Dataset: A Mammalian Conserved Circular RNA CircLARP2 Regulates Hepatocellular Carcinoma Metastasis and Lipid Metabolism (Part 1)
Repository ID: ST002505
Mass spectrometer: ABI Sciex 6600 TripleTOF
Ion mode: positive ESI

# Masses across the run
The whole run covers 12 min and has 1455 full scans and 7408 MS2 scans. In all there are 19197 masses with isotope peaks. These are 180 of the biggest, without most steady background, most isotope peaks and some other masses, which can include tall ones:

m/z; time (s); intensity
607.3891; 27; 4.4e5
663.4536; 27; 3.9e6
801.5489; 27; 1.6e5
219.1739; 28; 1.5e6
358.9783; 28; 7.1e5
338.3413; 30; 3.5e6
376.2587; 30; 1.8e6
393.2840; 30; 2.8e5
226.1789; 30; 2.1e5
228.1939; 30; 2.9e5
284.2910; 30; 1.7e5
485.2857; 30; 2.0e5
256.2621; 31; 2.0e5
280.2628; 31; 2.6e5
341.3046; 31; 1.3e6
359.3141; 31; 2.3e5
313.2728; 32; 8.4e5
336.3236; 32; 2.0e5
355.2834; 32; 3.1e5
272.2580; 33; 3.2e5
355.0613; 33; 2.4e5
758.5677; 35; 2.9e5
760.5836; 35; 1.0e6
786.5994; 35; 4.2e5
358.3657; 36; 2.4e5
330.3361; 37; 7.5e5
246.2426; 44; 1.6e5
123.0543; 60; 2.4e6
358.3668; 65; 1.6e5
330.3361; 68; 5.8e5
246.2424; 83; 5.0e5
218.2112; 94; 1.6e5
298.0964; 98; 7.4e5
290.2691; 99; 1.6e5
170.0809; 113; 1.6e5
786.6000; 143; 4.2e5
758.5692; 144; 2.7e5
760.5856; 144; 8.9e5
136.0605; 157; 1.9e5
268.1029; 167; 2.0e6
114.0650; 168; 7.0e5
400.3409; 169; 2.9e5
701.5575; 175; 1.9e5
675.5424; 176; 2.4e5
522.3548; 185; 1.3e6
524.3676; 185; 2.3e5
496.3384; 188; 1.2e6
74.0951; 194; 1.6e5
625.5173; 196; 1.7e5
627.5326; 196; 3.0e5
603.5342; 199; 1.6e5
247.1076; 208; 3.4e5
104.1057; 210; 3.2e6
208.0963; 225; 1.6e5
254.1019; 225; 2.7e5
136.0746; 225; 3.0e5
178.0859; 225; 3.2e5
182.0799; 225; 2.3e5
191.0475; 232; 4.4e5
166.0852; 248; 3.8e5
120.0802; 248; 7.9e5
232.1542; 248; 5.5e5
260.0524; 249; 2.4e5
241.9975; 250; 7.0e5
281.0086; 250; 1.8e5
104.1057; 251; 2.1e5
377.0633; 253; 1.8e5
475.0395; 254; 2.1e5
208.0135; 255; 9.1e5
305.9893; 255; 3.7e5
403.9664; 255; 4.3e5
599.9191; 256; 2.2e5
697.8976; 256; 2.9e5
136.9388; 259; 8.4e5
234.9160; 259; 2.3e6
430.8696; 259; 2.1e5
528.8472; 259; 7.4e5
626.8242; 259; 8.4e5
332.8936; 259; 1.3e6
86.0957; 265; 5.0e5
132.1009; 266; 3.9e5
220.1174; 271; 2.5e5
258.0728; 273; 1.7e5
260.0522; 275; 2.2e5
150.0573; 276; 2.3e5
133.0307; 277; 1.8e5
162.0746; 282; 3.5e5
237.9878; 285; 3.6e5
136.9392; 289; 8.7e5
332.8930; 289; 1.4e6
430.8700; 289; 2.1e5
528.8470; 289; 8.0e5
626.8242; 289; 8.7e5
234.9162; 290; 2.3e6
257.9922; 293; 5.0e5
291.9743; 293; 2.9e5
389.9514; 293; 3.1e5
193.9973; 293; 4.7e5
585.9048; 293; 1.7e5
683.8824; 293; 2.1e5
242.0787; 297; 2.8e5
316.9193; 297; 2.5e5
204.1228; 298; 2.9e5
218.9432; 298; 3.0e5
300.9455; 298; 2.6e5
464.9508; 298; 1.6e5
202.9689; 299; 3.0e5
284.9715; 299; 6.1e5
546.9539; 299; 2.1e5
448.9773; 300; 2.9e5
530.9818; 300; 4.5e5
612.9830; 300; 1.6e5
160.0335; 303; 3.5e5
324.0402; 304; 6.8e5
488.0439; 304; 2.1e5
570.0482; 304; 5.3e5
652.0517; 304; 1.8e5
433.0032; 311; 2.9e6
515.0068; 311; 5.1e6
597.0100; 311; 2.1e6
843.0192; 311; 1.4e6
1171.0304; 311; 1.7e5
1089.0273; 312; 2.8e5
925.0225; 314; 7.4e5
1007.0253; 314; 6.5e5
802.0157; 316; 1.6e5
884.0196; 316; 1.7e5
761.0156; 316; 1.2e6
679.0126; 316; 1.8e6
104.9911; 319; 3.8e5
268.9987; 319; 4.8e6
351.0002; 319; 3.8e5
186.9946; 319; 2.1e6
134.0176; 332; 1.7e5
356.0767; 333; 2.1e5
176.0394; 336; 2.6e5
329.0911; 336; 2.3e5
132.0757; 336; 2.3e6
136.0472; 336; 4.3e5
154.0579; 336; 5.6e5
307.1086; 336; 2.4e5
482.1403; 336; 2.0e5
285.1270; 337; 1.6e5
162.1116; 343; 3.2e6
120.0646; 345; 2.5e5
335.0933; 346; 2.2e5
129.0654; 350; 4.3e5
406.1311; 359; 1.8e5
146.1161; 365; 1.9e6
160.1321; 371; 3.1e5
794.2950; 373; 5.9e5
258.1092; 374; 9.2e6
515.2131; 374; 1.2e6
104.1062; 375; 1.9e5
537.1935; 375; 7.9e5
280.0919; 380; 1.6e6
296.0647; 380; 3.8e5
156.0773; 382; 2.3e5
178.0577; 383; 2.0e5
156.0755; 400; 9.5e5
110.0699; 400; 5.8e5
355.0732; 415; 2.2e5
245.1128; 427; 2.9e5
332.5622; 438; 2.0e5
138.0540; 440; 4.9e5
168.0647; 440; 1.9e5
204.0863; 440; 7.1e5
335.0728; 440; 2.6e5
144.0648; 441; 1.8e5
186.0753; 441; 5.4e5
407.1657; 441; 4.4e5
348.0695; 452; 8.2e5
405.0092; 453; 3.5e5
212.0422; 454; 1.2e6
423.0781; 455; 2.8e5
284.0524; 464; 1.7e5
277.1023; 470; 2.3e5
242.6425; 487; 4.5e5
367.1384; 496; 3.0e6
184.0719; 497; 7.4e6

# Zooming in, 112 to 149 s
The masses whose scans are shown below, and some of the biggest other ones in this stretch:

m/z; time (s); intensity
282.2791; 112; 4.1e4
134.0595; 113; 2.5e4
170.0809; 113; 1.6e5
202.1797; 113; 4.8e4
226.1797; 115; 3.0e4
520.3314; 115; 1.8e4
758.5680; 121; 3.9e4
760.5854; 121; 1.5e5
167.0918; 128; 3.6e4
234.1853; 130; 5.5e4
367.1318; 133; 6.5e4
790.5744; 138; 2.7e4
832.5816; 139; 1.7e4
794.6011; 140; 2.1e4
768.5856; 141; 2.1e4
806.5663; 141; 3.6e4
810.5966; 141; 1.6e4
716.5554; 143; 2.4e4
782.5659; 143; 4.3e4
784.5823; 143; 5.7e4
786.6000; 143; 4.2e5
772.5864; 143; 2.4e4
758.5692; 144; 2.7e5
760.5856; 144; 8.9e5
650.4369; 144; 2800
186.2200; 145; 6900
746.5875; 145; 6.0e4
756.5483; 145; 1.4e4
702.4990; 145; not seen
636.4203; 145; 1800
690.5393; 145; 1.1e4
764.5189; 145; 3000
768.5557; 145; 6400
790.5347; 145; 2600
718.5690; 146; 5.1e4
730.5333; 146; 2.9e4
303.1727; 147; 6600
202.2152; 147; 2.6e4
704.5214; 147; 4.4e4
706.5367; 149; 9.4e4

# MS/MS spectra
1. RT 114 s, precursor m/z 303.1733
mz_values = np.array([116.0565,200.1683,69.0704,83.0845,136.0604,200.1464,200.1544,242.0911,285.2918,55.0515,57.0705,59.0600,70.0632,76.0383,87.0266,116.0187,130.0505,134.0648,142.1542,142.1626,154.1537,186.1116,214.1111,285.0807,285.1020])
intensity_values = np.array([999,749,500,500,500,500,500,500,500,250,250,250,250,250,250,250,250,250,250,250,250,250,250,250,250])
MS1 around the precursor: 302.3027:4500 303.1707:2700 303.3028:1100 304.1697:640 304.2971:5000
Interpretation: By mass alone: 83.0845 C6H11+, 76.0383 C2H6NO2+, 69.0704 C5H9+, 59.0600 C2H7N2+, 57.0705 C4H9+. No formula scored well. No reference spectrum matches.

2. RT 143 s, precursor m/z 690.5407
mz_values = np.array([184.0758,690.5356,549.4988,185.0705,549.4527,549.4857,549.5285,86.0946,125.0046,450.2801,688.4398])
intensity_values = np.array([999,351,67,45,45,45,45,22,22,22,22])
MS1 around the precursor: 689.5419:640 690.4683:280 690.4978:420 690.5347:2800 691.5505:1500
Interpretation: [M+H]+ of PC O-30:1, C38H76NO7P.
Peak assignments:
- 690.5356: precursor
- 549.4988: C32H70O4P+
- 549.4857: C35H65O4+
- 184.0758: C12H10NO+

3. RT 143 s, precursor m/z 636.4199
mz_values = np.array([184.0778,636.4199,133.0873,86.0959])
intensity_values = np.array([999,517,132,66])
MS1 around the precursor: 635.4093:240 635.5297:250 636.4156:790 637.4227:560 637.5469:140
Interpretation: Ion formula C32H63NO9P+; adduct and structure open. A better scan would help confirm this. Much of the strong signal is not assigned to this ion.

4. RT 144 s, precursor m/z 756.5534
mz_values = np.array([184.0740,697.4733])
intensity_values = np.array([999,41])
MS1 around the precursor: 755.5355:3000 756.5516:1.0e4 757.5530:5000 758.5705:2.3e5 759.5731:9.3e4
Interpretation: Ion C42H79NO8P+, likely [M+H]+ of C42H78NO8P; structure open. Class: Glycerophospholipids.
Peak assignments:
- 697.4733: C39H70O8P+ (C3H9N lost)

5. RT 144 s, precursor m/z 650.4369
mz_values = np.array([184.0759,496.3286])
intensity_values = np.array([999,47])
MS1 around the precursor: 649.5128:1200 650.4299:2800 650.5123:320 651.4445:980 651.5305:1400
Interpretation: A weak lead: PC 25:1;O, C33H64NO9P, [M+H]+. A better scan would help confirm this.
Peak assignments:
- 184.0759: C12H10NO+

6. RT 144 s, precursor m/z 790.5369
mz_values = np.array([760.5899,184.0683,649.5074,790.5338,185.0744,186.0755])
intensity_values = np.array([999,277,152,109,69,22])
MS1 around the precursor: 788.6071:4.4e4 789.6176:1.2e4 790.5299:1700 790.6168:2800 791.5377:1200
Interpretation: Best ion formula, uncertain: C45H77NO8P+. Much of the strong signal is not assigned to this ion. The spectrum may be mixed.

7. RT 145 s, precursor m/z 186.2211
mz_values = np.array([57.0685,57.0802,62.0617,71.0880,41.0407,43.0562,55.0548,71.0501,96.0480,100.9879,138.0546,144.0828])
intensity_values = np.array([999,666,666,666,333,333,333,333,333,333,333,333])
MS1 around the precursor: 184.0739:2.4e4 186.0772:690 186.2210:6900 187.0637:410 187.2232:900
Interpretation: Ion formula C12H28N+; adduct and structure open. Much of the strong signal is not assigned to this ion.

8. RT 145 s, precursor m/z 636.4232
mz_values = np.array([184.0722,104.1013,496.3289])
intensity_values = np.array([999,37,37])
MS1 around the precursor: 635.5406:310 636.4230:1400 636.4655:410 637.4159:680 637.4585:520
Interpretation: Ion C32H63NO9P+, likely [M+H]+ of C32H62NO9P; structure open. Class: Glycerophospholipids.
Peak assignments:
- 184.0722: C5H15NO4P+

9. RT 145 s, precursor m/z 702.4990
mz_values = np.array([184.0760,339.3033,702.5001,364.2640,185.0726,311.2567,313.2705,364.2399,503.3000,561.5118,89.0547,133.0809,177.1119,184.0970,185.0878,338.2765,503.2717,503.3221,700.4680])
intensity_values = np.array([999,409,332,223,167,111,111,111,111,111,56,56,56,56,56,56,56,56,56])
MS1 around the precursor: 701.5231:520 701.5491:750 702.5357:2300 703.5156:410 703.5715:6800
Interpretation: A weak lead: PC 30:2, C38H72NO8P, [M+H]+. A better scan would help confirm this.
Peak assignments:
- 702.5001: precursor
- 503.2717: C25H44O8P+
- 364.2640: C25H34NO+
- 339.3033: C25H39+
- 313.2705: C19H37O3+
- 311.2567: C19H35O3+
- 184.0970: C9H14NO3+
- 184.0760: C12H10NO+

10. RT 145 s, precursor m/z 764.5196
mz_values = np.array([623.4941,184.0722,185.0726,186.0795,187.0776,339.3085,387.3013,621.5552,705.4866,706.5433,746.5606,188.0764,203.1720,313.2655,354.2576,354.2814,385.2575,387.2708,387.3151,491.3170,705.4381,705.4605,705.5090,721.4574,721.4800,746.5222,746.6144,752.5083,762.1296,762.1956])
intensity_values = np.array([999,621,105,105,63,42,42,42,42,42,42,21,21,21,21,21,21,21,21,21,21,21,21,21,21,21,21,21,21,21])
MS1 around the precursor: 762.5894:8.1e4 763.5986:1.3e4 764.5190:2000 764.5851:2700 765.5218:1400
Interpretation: Ion formula C43H75NO8P+; adduct and structure open. Class: Glycerophospholipids.
Peak assignments:
- 705.4866: C41H70O7P+ (C2H5NO lost)
- 184.0722: C5H15NO4P+

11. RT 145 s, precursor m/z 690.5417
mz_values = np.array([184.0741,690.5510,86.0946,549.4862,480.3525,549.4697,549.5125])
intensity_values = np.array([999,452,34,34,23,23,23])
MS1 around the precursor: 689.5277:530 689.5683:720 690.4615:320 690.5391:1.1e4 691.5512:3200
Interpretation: ether phosphatidylcholine; PC O-30:1; C38H76NO7P; [M+H]+.

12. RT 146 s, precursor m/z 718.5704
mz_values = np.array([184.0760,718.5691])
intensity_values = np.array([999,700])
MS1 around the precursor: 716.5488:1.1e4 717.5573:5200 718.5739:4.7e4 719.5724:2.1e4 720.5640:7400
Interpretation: Ion C40H81NO7P+, likely [M+H]+ of C40H80NO7P; structure open. Class: Glycerophospholipids. A better scan would help confirm this.
Peak assignments:
- 718.5691: precursor
- 184.0760: C12H10NO+

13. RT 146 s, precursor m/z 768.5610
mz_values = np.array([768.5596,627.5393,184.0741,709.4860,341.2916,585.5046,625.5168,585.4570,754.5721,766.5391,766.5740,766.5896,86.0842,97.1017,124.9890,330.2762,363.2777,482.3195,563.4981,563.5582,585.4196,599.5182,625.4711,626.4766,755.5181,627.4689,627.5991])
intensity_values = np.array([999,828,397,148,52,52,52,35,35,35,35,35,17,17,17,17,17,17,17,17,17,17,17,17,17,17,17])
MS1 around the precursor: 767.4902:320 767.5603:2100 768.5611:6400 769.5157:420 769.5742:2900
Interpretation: Precursor loses C3H9N to 709.4860, C2H8NO4P to 627.5393. No formula scored well. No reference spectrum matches.

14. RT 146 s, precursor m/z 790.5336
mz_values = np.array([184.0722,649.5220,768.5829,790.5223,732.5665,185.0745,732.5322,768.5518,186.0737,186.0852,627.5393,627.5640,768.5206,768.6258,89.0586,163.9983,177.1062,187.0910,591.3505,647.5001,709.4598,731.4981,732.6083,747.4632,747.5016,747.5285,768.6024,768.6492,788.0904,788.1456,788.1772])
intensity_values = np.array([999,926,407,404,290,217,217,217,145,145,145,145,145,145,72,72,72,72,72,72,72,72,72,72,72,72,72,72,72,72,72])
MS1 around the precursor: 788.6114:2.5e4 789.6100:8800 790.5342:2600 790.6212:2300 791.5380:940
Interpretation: Best ion formula, uncertain: C45H77NO8P+.
Peak assignments:
- 747.5285: C44H76O7P+ (HNCO lost)
- 732.5322: C43H75NO6P+ (C2H2O2 lost)
- 731.4981: C43H72O7P+ (C2H5NO lost)
- 709.4598: C43H66O6P+
- 649.5220: C43H69O4+
- 184.0722: C5H15NO4P+

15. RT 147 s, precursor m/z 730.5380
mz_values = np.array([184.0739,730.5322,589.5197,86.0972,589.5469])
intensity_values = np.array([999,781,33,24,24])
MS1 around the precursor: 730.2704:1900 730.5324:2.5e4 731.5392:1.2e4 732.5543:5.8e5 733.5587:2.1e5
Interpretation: [M+H]+ of PC 32:2, C40H76NO8P (rule-based lipid annotation).

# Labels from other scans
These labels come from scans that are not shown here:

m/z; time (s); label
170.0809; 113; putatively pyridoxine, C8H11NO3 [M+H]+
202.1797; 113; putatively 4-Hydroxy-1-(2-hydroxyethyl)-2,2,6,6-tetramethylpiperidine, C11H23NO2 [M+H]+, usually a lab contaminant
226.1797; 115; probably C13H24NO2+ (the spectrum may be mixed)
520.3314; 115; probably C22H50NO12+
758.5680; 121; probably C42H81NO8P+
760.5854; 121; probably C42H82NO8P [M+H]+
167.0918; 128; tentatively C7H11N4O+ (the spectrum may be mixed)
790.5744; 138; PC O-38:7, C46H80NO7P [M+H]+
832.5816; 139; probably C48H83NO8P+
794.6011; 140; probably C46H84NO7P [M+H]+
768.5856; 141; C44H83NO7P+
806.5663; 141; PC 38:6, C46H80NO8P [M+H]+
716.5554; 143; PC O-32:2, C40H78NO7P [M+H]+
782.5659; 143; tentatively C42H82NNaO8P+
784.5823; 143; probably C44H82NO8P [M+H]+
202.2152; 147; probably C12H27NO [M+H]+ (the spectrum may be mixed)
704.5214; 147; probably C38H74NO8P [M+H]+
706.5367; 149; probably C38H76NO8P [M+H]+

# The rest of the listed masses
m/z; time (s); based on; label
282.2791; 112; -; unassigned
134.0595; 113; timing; probably [M+H-2H2O]+ of the molecule that gives 170.0809 (putatively pyridoxine)
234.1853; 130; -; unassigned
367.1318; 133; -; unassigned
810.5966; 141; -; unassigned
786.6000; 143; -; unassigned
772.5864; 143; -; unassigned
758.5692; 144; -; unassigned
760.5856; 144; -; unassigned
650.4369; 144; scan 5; tentatively PC 25:1;O, C33H64NO9P [M+H]+
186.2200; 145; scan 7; probably C12H28N+ (the spectrum may be mixed)
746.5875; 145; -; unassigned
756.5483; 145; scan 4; probably C42H78NO8P [M+H]+
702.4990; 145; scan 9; tentatively PC 30:2, C38H72NO8P [M+H]+ (not in the survey scan, so doubtful)
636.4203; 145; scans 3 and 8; probably C32H62NO9P [M+H]+
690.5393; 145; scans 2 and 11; PC O-30:1, C38H76NO7P [M+H]+
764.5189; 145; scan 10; C43H75NO8P+
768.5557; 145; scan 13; unassigned
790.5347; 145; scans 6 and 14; tentatively C45H77NO8P+ (the spectrum may be mixed)
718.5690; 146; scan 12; probably C40H80NO7P [M+H]+
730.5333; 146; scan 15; PC 32:2, C40H76NO8P [M+H]+
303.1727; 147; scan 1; unassigned

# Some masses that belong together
- At 113 s, 2 masses probably come from one molecule, putatively pyridoxine (C8H11NO3): 170.0809 [M+H]+ and 134.0595 [M+H-2H2O]+.